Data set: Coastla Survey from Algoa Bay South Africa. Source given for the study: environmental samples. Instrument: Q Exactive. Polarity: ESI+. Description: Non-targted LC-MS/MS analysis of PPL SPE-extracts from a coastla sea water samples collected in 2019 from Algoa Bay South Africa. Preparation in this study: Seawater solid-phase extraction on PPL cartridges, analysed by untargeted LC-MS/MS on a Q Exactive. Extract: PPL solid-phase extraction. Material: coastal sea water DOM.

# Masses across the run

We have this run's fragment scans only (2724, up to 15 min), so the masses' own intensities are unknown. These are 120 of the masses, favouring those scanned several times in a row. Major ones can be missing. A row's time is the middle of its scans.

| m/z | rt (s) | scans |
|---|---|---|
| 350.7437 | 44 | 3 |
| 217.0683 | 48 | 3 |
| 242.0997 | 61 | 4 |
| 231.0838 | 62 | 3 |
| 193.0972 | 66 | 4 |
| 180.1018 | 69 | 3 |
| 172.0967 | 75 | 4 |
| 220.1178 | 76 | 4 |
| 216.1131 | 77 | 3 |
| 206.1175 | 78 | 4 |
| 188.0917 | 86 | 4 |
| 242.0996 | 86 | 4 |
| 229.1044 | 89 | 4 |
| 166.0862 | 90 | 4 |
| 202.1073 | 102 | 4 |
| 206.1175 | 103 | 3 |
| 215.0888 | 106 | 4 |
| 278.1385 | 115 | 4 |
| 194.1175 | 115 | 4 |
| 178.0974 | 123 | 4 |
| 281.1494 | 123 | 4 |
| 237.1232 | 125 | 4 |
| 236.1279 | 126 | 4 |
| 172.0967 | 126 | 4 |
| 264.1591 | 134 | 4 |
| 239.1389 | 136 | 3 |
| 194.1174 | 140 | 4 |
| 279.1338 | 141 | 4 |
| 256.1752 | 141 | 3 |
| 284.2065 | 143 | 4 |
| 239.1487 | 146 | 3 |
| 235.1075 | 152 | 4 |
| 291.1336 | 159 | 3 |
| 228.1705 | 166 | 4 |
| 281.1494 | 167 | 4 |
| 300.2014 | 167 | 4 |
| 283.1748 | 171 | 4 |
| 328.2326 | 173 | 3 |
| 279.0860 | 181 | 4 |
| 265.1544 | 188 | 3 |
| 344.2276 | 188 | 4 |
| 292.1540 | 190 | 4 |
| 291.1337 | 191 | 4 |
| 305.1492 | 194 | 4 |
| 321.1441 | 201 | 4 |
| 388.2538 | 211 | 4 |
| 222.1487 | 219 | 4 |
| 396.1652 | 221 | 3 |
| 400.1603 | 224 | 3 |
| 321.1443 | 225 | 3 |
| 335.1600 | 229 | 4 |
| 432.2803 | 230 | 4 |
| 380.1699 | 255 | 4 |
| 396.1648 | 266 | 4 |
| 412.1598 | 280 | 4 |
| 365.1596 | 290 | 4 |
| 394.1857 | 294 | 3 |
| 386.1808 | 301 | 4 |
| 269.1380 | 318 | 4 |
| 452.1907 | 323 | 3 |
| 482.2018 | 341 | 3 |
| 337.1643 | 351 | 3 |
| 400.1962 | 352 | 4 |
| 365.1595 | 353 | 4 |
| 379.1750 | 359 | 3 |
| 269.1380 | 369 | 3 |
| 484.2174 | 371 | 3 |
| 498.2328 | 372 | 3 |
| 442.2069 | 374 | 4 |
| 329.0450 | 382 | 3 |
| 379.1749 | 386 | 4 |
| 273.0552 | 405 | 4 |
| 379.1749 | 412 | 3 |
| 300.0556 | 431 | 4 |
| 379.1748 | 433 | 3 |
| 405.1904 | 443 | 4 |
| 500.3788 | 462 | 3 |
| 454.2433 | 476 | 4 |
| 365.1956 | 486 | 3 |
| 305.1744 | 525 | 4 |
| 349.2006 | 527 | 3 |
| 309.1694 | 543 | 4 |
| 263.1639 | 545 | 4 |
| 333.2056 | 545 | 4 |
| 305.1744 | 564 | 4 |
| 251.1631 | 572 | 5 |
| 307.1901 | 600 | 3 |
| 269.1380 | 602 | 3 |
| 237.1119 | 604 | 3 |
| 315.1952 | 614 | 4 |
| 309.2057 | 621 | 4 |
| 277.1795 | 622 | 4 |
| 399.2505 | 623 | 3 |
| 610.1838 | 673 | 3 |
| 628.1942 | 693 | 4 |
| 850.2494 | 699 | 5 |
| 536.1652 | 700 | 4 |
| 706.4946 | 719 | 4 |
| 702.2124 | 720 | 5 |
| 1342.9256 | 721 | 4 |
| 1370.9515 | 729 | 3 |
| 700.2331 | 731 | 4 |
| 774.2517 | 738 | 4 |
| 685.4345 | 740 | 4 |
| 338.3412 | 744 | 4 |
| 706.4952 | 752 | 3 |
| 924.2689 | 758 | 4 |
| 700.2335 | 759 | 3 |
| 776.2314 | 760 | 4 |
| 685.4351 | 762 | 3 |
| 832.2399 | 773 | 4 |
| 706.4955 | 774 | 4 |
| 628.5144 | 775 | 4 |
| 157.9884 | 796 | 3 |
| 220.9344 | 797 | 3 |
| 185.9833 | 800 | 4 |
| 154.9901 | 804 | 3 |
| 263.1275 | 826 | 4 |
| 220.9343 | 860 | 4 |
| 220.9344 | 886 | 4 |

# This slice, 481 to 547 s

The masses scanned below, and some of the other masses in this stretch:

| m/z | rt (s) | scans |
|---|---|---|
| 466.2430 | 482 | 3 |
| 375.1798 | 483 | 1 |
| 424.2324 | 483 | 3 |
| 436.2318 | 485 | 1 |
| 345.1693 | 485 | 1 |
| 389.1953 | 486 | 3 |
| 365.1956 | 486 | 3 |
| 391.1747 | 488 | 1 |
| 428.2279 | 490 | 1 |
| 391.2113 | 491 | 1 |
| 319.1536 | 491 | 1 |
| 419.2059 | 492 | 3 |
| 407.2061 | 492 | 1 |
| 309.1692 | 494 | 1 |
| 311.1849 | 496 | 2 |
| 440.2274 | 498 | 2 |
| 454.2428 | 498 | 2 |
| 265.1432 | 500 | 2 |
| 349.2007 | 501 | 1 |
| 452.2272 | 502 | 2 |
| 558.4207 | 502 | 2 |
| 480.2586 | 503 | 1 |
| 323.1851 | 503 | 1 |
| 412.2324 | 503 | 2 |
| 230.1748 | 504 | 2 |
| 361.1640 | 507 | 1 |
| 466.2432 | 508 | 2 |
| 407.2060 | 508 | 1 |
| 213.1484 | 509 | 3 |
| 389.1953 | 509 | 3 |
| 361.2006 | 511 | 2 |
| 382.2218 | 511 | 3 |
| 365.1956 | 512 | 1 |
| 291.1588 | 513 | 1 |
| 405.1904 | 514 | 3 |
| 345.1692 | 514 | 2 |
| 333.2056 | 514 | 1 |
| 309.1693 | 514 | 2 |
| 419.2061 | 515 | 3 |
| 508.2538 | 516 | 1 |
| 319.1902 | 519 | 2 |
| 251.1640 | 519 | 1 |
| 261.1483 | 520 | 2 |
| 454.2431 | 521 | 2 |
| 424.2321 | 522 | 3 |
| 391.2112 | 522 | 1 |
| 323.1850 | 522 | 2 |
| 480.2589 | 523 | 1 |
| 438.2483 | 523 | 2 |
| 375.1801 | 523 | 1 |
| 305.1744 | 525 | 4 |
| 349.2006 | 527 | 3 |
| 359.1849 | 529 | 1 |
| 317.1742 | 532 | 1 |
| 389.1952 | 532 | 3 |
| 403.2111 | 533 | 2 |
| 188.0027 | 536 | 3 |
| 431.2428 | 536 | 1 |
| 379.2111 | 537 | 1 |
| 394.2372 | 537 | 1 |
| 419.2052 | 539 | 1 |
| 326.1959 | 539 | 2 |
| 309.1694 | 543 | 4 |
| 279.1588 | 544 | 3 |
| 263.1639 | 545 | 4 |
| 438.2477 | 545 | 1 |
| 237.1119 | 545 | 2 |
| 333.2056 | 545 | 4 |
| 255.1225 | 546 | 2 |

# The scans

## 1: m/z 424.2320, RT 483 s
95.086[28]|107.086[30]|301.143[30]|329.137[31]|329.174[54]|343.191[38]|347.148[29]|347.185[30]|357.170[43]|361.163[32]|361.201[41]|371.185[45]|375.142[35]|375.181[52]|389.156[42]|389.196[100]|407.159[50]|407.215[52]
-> Likely formula C22H30O7 ([M+NH4]+, ion C22H34NO7+). Confidence 0.92.
Peaks: 95.086 = C7H11+; 107.086 = C8H11+; 329.174 = C20H25O4+; 343.191 = C21H27O4+; 347.148 = C19H23O6+; 347.185 = C20H27O5+ (C2H7NO2 lost); 357.170 = C21H25O5+; 361.201 = C21H29O5+ (CH5NO2 lost); 371.185 = C22H27O5+ (2 H2O + NH3 lost); 375.181 = C21H27O6+; 389.196 = C22H29O6+ (H2O + NH3 lost)

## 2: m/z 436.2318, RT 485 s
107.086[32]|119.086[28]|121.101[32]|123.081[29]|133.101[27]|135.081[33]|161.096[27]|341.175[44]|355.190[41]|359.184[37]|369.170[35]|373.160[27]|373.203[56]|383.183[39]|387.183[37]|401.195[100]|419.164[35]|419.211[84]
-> Likely formula C23H30O7 ([M+NH4]+, ion C23H34NO7+). Confidence 0.92.
Peaks: 107.086 = C8H11+; 119.086 = C9H11+; 341.175 = C21H25O4+; 355.190 = C22H27O4+; 369.170 = C22H25O5+; 401.195 = C23H29O6+ (H2O + NH3 lost)

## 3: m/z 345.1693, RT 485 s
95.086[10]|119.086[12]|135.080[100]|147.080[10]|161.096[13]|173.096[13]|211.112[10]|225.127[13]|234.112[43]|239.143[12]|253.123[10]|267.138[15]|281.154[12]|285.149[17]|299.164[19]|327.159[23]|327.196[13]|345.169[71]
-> Ion formula C20H25O5+; adduct and structure open. Confidence 1.00.
Peaks: 95.086 = C7H11+; 119.086 = C9H11+; 147.080 = C10H11O+ (C10H14O4 lost); 211.112 = C15H15O+ (C5H10O4 lost); 225.127 = C16H17O+ (C4H8O4 lost); 239.143 = C17H19O+ (C3H6O4 lost); 253.123 = C17H17O2+ (C3H8O3 lost); 267.138 = C18H19O2+ (C2H6O3 lost); 281.154 = C19H21O2+ (CH2O2 + H2O lost); 285.149 = C18H21O3+ (C2H4O2 lost); 299.164 = C19H23O3+ (CH2O2 lost); 327.159 = C20H23O4+ (H2O lost); 345.169 = C20H25O5+ precursor

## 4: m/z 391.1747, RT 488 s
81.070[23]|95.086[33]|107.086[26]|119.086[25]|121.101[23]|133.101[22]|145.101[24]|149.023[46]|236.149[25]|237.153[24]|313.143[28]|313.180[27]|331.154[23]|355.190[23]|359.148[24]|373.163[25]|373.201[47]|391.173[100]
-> Tentative composition C21H27O7+. Confidence 0.86.
Peaks: 81.070 = C6H9+; 95.086 = C7H11+; 107.086 = C8H11+; 119.086 = C9H11+; 149.023 = C8H5O3+; 313.143 = C19H21O4+ (C2H6O3 lost); 313.180 = C20H25O3+ (CH2O4 lost); 331.154 = C19H23O5+ (C2H4O2 lost); 391.173 = C21H27O7+ precursor

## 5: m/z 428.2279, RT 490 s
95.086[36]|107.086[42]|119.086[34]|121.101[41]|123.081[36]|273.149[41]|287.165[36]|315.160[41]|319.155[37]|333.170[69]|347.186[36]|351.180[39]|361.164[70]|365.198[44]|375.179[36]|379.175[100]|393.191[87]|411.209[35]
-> Ion formula C21H34NO8+; adduct and structure open. This ion alone may not settle the call. Confidence 0.94.
Peaks: 95.086 = C7H11+; 107.086 = C8H11+; 119.086 = C9H11+; 287.165 = C18H23O3+; 315.160 = C19H23O4+; 319.155 = C18H23O5+; 333.170 = C19H25O5+; 347.186 = C20H27O5+; 351.180 = C19H27O6+ (C2H7NO2 lost); 361.164 = C20H25O6+; 379.175 = C20H27O7+; 393.191 = C21H29O7+ (H2O + NH3 lost)

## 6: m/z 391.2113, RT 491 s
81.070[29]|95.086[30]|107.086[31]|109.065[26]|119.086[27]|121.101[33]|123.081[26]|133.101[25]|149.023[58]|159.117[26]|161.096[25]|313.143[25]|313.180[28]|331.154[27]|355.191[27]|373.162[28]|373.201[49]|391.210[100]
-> Ion formula C22H31O6+; adduct and structure open. Confidence 1.00.
Peaks: 81.070 = C6H9+; 95.086 = C7H11+; 107.086 = C8H11+; 109.065 = C7H9O+; 119.086 = C9H11+; 149.023 = C8H5O3+; 159.117 = C12H15+; 313.143 = C19H21O4+; 313.180 = C20H25O3+ (C2H6O3 lost); 331.154 = C19H23O5+ (C3H8O lost); 355.191 = C22H27O4+ (2 H2O lost); 373.201 = C22H29O5+ (H2O lost); 391.210 = C22H31O6+ precursor

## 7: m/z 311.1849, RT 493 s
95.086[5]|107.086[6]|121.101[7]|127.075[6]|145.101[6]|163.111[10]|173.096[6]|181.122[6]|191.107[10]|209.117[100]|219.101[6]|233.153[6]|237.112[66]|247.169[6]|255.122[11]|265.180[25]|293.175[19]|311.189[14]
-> Ion formula C17H27O5+; adduct and structure open. Confidence 0.94.
Peaks: 95.086 = C7H11+; 107.086 = C8H11+; 127.075 = C7H11O2+ (C10H16O3 lost); 163.111 = C11H15O+ (C6H12O4 lost); 181.122 = C11H17O2+ (C6H10O3 lost); 191.107 = C12H15O2+ (C5H12O3 lost); 209.117 = C12H17O3+ (C5H10O2 lost); 233.153 = C15H21O2+ (C2H6O3 lost); 237.112 = C13H17O4+ (C4H10O lost); 247.169 = C16H23O2+ (CH2O2 + H2O lost); 255.122 = C13H19O5+ (C4H8 lost); 265.180 = C16H25O3+ (CH2O2 lost); 293.175 = C17H25O4+ (H2O lost)

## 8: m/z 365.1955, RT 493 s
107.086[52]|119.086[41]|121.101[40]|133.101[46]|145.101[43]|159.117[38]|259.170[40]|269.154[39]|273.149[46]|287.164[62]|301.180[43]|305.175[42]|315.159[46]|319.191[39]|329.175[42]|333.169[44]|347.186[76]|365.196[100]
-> Ion formula C20H29O6+; adduct and structure open. Confidence 1.00.
Peaks: 107.086 = C8H11+; 119.086 = C9H11+; 159.117 = C12H15+; 259.170 = C17H23O2+ (C3H6O4 lost); 269.154 = C18H21O2+; 273.149 = C17H21O3+ (C3H8O3 lost); 287.164 = C18H23O3+ (C2H6O3 lost); 301.180 = C19H25O3+ (CH2O2 + H2O lost); 305.175 = C18H25O4+ (C2H4O2 lost); 315.159 = C19H23O4+; 319.191 = C19H27O4+ (CH2O2 lost); 329.175 = C20H25O4+ (2 H2O lost); 333.169 = C19H25O5+ (CH4O lost); 347.186 = C20H27O5+ (H2O lost); 365.196 = C20H29O6+ precursor

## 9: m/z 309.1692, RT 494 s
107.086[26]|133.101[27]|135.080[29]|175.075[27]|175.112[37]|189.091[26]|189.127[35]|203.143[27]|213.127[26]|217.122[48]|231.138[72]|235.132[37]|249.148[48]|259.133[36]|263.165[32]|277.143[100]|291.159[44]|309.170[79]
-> Ion formula C17H25O5+; adduct and structure open. Confidence 1.00.
Peaks: 107.086 = C8H11+; 175.075 = C11H11O2+ (C6H14O3 lost); 175.112 = C12H15O+ (C5H10O4 lost); 189.091 = C12H13O2+ (C5H12O3 lost); 189.127 = C13H17O+ (C4H8O4 lost); 203.143 = C14H19O+ (C3H6O4 lost); 213.127 = C15H17O+; 217.122 = C14H17O2+ (C3H8O3 lost); 231.138 = C15H19O2+ (C2H6O3 lost); 235.132 = C14H19O3+ (C3H6O2 lost); 249.148 = C15H21O3+ (C2H4O2 lost); 259.133 = C16H19O3+; 263.165 = C16H23O3+ (CH2O2 lost); 277.143 = C16H21O4+ (CH4O lost); 291.159 = C17H23O4+ (H2O lost); 309.170 = C17H25O5+ precursor

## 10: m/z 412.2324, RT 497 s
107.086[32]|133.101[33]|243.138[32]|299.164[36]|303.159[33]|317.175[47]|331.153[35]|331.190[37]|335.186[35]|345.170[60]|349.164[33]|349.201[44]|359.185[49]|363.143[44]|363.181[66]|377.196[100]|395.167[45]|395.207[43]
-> Likely formula C21H30O7 ([M+NH4]+, ion C21H34NO7+). Confidence 0.97.
Peaks: 107.086 = C8H11+; 299.164 = C19H23O3+; 303.159 = C18H23O4+; 317.175 = C19H25O4+; 331.153 = C19H23O5+; 331.190 = C20H27O4+; 335.186 = C19H27O5+ (C2H7NO2 lost); 345.170 = C20H25O5+; 349.164 = C19H25O6+; 349.201 = C20H29O5+ (CH5NO2 lost); 359.185 = C21H27O5+ (2 H2O + NH3 lost); 363.181 = C20H27O6+; 377.196 = C21H29O6+ (H2O + NH3 lost); 395.207 = C21H31O7+ (NH3 lost)

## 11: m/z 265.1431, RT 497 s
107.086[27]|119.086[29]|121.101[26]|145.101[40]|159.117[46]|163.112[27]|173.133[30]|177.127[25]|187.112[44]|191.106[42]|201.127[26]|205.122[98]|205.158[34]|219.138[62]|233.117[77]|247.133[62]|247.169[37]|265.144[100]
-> Ion formula C15H21O4+; adduct and structure open. Confidence 1.00.
Peaks: 107.086 = C8H11+ (C7H10O4 lost); 119.086 = C9H11+ (C6H10O4 lost); 159.117 = C12H15+ (C3H6O4 lost); 163.112 = C11H15O+ (C4H6O3 lost); 173.133 = C13H17+ (C2H4O4 lost); 177.127 = C12H17O+ (C3H4O3 lost); 187.112 = C13H15O+ (C2H6O3 lost); 191.106 = C12H15O2+ (C3H6O2 lost); 201.127 = C14H17O+ (CH2O2 + H2O lost); 205.122 = C13H17O2+ (C2H4O2 lost); 219.138 = C14H19O2+ (CH2O2 lost); 233.117 = C14H17O3+ (CH4O lost); 247.133 = C15H19O3+ (H2O lost); 265.144 = C15H21O4+ precursor

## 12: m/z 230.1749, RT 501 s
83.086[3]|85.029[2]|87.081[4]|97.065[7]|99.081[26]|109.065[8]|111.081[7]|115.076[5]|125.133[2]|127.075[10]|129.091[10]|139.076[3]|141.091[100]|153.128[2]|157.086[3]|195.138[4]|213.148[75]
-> Likely formula C12H20O3 ([M+NH4]+, ion C12H24NO3+). Confidence 0.94.
Peaks: 87.081 = C5H11O+ (C7H13NO2 lost); 97.065 = C6H9O+ (C6H15NO2 lost); 99.081 = C6H11O+ (C6H13NO2 lost); 109.065 = C7H9O+; 111.081 = C7H11O+ (C5H13NO2 lost); 115.076 = C6H11O2+ (C6H13NO lost); 127.075 = C7H11O2+ (C5H13NO lost); 129.091 = C7H13O2+ (C5H11NO lost); 141.091 = C8H13O2+ (C4H11NO lost); 213.148 = C12H21O3+ (NH3 lost)

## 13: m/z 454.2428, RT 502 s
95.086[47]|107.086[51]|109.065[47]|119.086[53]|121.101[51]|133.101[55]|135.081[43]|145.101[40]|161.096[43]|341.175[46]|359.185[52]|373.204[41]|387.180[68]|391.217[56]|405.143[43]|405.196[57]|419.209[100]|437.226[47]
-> Likely formula C23H32O8 ([M+NH4]+, ion C23H36NO8+). Confidence 0.95.
Peaks: 95.086 = C7H11+; 107.086 = C8H11+; 109.065 = C7H9O+; 119.086 = C9H11+; 341.175 = C21H25O4+; 359.185 = C21H27O5+; 387.180 = C22H27O6+

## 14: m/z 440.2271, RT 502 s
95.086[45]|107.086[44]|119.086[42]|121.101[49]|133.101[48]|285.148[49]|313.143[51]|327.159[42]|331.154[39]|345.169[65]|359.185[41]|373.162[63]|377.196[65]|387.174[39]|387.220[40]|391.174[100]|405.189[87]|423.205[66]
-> Likely formula C22H30O8 ([M+NH4]+, ion C22H34NO8+). Confidence 0.95.
Peaks: 95.086 = C7H11+; 107.086 = C8H11+; 119.086 = C9H11+; 313.143 = C19H21O4+; 327.159 = C20H23O4+; 331.154 = C19H23O5+; 345.169 = C20H25O5+; 359.185 = C21H27O5+; 377.196 = C21H29O6+ (CH5NO2 lost); 391.174 = C21H27O7+

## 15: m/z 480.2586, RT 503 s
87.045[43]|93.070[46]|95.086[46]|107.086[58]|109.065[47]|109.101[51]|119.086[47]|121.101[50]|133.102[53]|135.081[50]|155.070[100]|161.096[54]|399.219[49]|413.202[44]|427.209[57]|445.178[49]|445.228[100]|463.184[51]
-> Ion formula C25H38NO8+; adduct and structure open. Confidence 1.00.
Peaks: 87.045 = C4H7O2+; 93.070 = C7H9+; 95.086 = C7H11+; 107.086 = C8H11+; 109.065 = C7H9O+; 109.101 = C8H13+; 119.086 = C9H11+; 155.070 = C8H11O3+

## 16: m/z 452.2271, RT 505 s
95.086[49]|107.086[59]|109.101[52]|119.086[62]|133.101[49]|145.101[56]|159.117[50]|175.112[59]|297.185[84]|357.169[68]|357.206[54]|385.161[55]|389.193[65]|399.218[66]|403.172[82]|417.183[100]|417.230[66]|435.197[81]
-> Ion formula C23H34NO8+; adduct and structure open. Confidence 1.00.
Peaks: 95.086 = C7H11+; 107.086 = C8H11+; 109.101 = C8H13+; 119.086 = C9H11+; 159.117 = C12H15+; 175.112 = C12H15O+; 297.185 = C20H25O2+ (C3H9NO6 lost); 357.206 = C22H29O4+ (CH5NO4 lost)

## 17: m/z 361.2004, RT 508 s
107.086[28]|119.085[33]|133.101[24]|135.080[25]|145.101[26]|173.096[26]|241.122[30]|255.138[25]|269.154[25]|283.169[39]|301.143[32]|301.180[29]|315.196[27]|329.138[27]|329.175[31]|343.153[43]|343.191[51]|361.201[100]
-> Ion formula C21H29O5+; adduct and structure open. Confidence 1.00.
Peaks: 107.086 = C8H11+; 119.085 = C9H11+; 241.122 = C16H17O2+ (C5H12O3 lost); 255.138 = C17H19O2+ (C4H10O3 lost); 269.154 = C18H21O2+ (C3H8O3 lost); 283.169 = C19H23O2+ (C2H6O3 lost); 301.143 = C18H21O4+ (C3H8O lost); 301.180 = C19H25O3+ (C2H4O2 lost); 315.196 = C20H27O3+ (CH2O2 lost); 329.175 = C20H25O4+ (CH4O lost); 343.191 = C21H27O4+ (H2O lost); 361.201 = C21H29O5+ precursor

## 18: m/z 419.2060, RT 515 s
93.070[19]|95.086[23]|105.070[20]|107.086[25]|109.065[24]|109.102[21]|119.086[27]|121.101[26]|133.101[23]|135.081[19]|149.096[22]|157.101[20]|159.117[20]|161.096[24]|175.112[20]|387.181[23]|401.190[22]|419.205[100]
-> Ion formula C23H31O7+; adduct and structure open. Confidence 1.00.
Peaks: 93.070 = C7H9+; 95.086 = C7H11+; 105.070 = C8H9+; 107.086 = C8H11+; 109.065 = C7H9O+; 109.102 = C8H13+; 119.086 = C9H11+; 149.096 = C10H13O+; 157.101 = C12H13+; 159.117 = C12H15+; 175.112 = C12H15O+; 387.181 = C22H27O6+ (CH4O lost); 419.205 = C23H31O7+ precursor

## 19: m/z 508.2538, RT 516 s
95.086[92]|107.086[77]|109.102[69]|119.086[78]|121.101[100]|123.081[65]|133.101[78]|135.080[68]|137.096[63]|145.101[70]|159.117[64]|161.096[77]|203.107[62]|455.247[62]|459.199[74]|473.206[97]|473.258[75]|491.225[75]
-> Likely formula C26H34O9 ([M+NH4]+, ion C26H38NO9+). Confidence 0.92.
Peaks: 95.086 = C7H11+; 107.086 = C8H11+; 109.102 = C8H13+; 119.086 = C9H11+; 137.096 = C9H13O+; 159.117 = C12H15+; 203.107 = C13H15O2+

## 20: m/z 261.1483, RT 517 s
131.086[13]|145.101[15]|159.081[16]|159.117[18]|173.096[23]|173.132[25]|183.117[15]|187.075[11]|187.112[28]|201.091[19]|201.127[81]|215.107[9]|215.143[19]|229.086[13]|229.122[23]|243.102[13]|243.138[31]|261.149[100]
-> Ion formula C16H21O3+; adduct and structure open. Confidence 1.00.
Peaks: 131.086 = C10H11+ (C6H10O3 lost); 159.081 = C11H11O+ (C5H10O2 lost); 159.117 = C12H15+ (C4H6O3 lost); 173.132 = C13H17+ (C3H4O3 lost); 183.117 = C14H15+ (C2H6O3 lost); 187.075 = C12H11O2+ (C4H10O lost); 187.112 = C13H15O+ (C3H6O2 lost); 201.091 = C13H13O2+ (C3H8O lost); 201.127 = C14H17O+ (C2H4O2 lost); 215.107 = C14H15O2+ (C2H6O lost); 215.143 = C15H19O+ (CH2O2 lost); 229.122 = C15H17O2+ (CH4O lost); 243.138 = C16H19O2+ (H2O lost); 261.149 = C16H21O3+ precursor

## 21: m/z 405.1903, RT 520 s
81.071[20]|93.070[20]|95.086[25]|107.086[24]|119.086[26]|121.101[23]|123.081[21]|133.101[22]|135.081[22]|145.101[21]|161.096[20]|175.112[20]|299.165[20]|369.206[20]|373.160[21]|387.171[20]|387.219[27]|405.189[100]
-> Ion formula C22H29O7+; adduct and structure open. Confidence 0.98.
Peaks: 81.071 = C6H9+; 93.070 = C7H9+; 95.086 = C7H11+; 107.086 = C8H11+; 119.086 = C9H11+; 175.112 = C12H15O+; 299.165 = C19H23O3+ (C3H6O4 lost); 405.189 = C22H29O7+ precursor

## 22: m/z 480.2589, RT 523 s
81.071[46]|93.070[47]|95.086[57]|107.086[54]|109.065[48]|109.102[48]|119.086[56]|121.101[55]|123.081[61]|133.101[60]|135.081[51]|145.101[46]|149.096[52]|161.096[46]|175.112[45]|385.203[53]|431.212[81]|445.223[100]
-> Likely formula C25H34O8 ([M+NH4]+, ion C25H38NO8+). Confidence 0.98.
Peaks: 81.071 = C6H9+; 93.070 = C7H9+; 95.086 = C7H11+; 107.086 = C8H11+; 109.065 = C7H9O+; 109.102 = C8H13+; 119.086 = C9H11+; 149.096 = C10H13O+; 175.112 = C12H15O+; 445.223 = C25H33O7+ (H2O + NH3 lost)

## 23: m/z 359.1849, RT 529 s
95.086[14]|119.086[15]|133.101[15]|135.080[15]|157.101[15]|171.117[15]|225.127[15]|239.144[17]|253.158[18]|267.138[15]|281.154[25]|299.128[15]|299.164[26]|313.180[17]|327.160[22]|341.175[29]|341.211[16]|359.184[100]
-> Ion formula C21H27O5+; adduct and structure open. Confidence 1.00.
Peaks: 95.086 = C7H11+; 119.086 = C9H11+; 157.101 = C12H13+; 171.117 = C13H15+ (C8H12O5 lost); 225.127 = C16H17O+ (C5H10O4 lost); 239.144 = C17H19O+ (C4H8O4 lost); 253.158 = C18H21O+ (C3H6O4 lost); 267.138 = C18H19O2+ (C3H8O3 lost); 281.154 = C19H21O2+ (C2H6O3 lost); 299.128 = C18H19O4+ (C3H8O lost); 299.164 = C19H23O3+ (C2H4O2 lost); 313.180 = C20H25O3+ (CH2O2 lost); 327.160 = C20H23O4+ (CH4O lost); 341.175 = C21H25O4+ (H2O lost); 359.184 = C21H27O5+ precursor

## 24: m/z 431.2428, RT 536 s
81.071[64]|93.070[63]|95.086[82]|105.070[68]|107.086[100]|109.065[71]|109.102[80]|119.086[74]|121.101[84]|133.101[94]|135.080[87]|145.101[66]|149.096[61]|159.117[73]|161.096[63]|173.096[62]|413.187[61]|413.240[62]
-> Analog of Bufarenogin (CC12CCC(O)CC1CCC1C2C(=O)C(O)C2(C)C(c3ccc(=O)oc3)CCC12O); mass difference +14.0157, +CH2. Likely C25H34O6, observed as [M+H]+. The link is tentative.
Peaks: 81.071 = C6H9+; 93.070 = C7H9+; 95.086 = C7H11+; 105.070 = C8H9+; 107.086 = C8H11+; 109.065 = C7H9O+; 109.102 = C8H13+; 119.086 = C9H11+; 149.096 = C10H13O+; 159.117 = C12H15+

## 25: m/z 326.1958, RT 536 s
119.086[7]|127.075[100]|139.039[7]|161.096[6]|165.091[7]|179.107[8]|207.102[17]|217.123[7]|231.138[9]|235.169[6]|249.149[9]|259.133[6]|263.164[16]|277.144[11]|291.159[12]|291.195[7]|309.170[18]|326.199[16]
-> Likely formula C17H24O5 ([M+NH4]+, ion C17H28NO5+). Confidence 0.88.
Peaks: 119.086 = C9H11+; 127.075 = C7H11O2+ (C10H17NO3 lost); 139.039 = C7H7O3+ (C10H21NO2 lost); 165.091 = C10H13O2+ (C7H15NO3 lost); 179.107 = C11H15O2+ (C6H13NO3 lost); 207.102 = C12H15O3+ (C5H13NO2 lost); 217.123 = C14H17O2+; 231.138 = C15H19O2+; 235.169 = C15H23O2+ (C2H5NO3 lost); 249.149 = C15H21O3+ (C2H7NO2 lost); 259.133 = C16H19O3+; 263.164 = C16H23O3+ (CH5NO2 lost); 277.144 = C16H21O4+; 291.159 = C17H23O4+ (H2O + NH3 lost); 309.170 = C17H25O5+ (NH3 lost); 326.199 = C17H28NO5+ precursor

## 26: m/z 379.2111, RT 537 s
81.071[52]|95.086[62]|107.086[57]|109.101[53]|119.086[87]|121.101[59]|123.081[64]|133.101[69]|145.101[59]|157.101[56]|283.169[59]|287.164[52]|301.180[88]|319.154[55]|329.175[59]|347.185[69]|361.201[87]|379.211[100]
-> Ion formula C21H31O6+; adduct and structure open. Confidence 0.99.
Peaks: 81.071 = C6H9+; 95.086 = C7H11+; 107.086 = C8H11+; 109.101 = C8H13+; 119.086 = C9H11+; 157.101 = C12H13+; 283.169 = C19H23O2+; 287.164 = C18H23O3+ (C3H8O3 lost); 301.180 = C19H25O3+ (C2H6O3 lost); 319.154 = C18H23O5+ (C3H8O lost); 329.175 = C20H25O4+; 347.185 = C20H27O5+ (CH4O lost); 361.201 = C21H29O5+ (H2O lost); 379.211 = C21H31O6+ precursor

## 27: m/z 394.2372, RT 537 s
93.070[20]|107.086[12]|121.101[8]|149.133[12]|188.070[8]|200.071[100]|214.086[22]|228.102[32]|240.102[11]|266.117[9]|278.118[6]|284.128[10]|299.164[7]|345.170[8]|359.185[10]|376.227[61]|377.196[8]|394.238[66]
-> Ion formula C25H32NO3+; adduct and structure open. Confidence 1.00.
Peaks: 93.070 = C7H9+; 107.086 = C8H11+; 149.133 = C11H17+; 188.070 = C11H10NO2+; 200.071 = C12H10NO2+ (C13H22O lost); 214.086 = C13H12NO2+ (C12H20O lost); 228.102 = C14H14NO2+ (C11H18O lost); 240.102 = C15H14NO2+ (C10H18O lost); 266.117 = C17H16NO2+ (C8H16O lost); 278.118 = C18H16NO2+ (C7H16O lost); 284.128 = C17H18NO3+ (C8H14 lost); 299.164 = C19H23O3+ (C6H9N lost); 376.227 = C25H30NO2+ (H2O lost); 394.238 = C25H32NO3+ precursor

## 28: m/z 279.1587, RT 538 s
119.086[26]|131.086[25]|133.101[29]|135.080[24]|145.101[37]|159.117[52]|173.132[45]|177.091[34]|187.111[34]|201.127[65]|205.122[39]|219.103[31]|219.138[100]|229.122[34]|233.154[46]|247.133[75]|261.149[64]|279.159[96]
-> Level 3: related to the [M+H]+ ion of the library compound, CC(C(=O)O)=C1CCC2(C)CCC(=O)C(C)C2C1=O, with +CH2 (+14.0157 Da). So [M+H]+ of C16H22O4. The formula is firmer than the structure.
Peaks: 119.086 = C9H11+ (C7H12O4 lost); 131.086 = C10H11+ (C6H12O4 lost); 159.117 = C12H15+ (C4H8O4 lost); 173.132 = C13H17+ (C3H6O4 lost); 177.091 = C11H13O2+ (C5H10O2 lost); 187.111 = C13H15O+ (C3H8O3 lost); 201.127 = C14H17O+ (C2H6O3 lost); 205.122 = C13H17O2+ (C3H6O2 lost); 219.138 = C14H19O2+ (C2H4O2 lost); 229.122 = C15H17O2+; 233.154 = C15H21O2+ (CH2O2 lost); 247.133 = C15H19O3+ (CH4O lost); 261.149 = C16H21O3+ (H2O lost); 279.159 = C16H23O4+ precursor

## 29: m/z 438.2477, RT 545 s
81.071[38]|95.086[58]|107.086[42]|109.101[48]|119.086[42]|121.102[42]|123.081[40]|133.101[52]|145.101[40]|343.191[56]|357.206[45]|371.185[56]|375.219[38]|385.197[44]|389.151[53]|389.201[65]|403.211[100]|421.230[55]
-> Likely formula C23H32O7 ([M+NH4]+, ion C23H36NO7+). Confidence 0.94.
Peaks: 81.071 = C6H9+; 95.086 = C7H11+; 107.086 = C8H11+; 109.101 = C8H13+; 119.086 = C9H11+; 343.191 = C21H27O4+; 357.206 = C22H29O4+; 371.185 = C22H27O5+; 403.211 = C23H31O6+ (H2O + NH3 lost)

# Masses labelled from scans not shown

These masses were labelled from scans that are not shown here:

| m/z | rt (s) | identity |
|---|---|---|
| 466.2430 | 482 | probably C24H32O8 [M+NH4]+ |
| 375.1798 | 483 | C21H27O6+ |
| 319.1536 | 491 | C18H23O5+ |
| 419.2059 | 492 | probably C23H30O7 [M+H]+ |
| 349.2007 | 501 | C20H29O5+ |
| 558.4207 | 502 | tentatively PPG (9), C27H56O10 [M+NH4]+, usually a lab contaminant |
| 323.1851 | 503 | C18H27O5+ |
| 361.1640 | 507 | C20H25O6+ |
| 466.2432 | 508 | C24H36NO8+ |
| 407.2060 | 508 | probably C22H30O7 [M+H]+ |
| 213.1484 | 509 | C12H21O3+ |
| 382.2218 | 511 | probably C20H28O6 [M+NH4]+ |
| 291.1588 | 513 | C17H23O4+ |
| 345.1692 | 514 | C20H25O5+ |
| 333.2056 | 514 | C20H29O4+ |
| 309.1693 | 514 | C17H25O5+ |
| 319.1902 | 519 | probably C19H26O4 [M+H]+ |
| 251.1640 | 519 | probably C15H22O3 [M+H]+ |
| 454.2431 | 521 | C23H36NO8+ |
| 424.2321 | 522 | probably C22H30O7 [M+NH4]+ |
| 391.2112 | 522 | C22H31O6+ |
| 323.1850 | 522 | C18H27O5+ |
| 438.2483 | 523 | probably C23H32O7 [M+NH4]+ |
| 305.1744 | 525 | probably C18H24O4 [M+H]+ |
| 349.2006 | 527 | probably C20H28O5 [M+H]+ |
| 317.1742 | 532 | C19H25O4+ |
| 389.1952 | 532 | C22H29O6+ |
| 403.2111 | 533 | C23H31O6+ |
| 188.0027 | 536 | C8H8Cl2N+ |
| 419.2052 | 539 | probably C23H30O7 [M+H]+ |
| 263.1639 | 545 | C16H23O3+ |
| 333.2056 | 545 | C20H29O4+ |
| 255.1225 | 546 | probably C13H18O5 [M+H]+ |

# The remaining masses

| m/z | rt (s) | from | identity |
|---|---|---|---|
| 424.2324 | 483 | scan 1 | probably C22H30O7 [M+NH4]+ |
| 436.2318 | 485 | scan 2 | probably C23H30O7 [M+NH4]+ |
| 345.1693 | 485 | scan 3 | C20H25O5+ |
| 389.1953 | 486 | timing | probably [M+H-H2O]+ of the molecule that gives 424.2324 (C22H30O7) |
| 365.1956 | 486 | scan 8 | C20H29O6+ |
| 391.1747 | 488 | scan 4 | tentatively C21H27O7+ |
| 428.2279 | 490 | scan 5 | probably C21H34NO8+ |
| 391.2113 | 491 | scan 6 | C22H31O6+ |
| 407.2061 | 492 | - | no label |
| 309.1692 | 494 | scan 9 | C17H25O5+ |
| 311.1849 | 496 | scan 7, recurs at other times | C17H27O5+ (perhaps background, or a peak's tail) |
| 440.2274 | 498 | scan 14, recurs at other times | probably C22H30O8 [M+NH4]+ (perhaps background, or a peak's tail) |
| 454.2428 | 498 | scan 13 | probably C23H32O8 [M+NH4]+ |
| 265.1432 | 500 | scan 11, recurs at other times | C15H21O4+ (perhaps background, or a peak's tail) |
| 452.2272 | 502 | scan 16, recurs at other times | C23H34NO8+ (perhaps background, or a peak's tail) |
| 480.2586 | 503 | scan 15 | C25H38NO8+ |
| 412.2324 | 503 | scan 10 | probably C21H30O7 [M+NH4]+ |
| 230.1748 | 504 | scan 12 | probably C12H20O3 [M+NH4]+ |
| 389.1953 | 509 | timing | probably [M+H-H2O]+ of the molecule that gives 407.2060 (C22H30O7) |
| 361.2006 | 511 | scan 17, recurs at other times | C21H29O5+ (perhaps background, or a peak's tail) |
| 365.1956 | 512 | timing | probably [M+H]+ of the molecule that gives 382.2218 (C20H28O6) |
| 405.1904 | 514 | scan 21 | C22H29O7+ |
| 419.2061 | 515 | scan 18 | C23H31O7+ |
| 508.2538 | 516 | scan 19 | probably C26H34O9 [M+NH4]+ |
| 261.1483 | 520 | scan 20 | C16H21O3+ |
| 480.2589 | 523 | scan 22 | probably C25H34O8 [M+NH4]+ |
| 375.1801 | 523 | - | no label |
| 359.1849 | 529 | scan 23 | C21H27O5+ |
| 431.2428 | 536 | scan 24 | probably C25H34O6 [M+H]+ |
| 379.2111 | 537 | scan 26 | C21H31O6+ |
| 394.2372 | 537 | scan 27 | C25H32NO3+ |
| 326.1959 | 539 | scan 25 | probably C17H24O5 [M+NH4]+ |
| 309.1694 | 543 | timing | probably [M+H]+ of the molecule that gives 326.1959 (C17H24O5) |
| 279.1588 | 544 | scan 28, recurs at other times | probably C16H22O4 [M+H]+ (perhaps background, or a peak's tail) |
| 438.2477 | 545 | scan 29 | probably C23H32O7 [M+NH4]+ |
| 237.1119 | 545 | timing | probably [M+H-H2O]+ of the molecule that gives 255.1225 (C13H18O5) |

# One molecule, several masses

- At 483 s, 2 masses probably come from one molecule, C22H30O7: 424.2324 [M+NH4]+ and 389.1953 [M+H-H2O]+.
- At 508 s, 2 masses probably come from one molecule, C22H30O7: 407.2060 [M+H]+ and 389.1953 [M+H-H2O]+.
- At 511 s, 2 masses probably come from one molecule, C20H28O6: 382.2218 [M+NH4]+ and 365.1956 [M+H]+.
- At 539 s, 2 masses probably come from one molecule, C17H24O5: 326.1959 [M+NH4]+ and 309.1694 [M+H]+.
- At 546 s, 2 masses probably come from one molecule, C13H18O5: 255.1225 [M+H]+ and 237.1119 [M+H-H2O]+.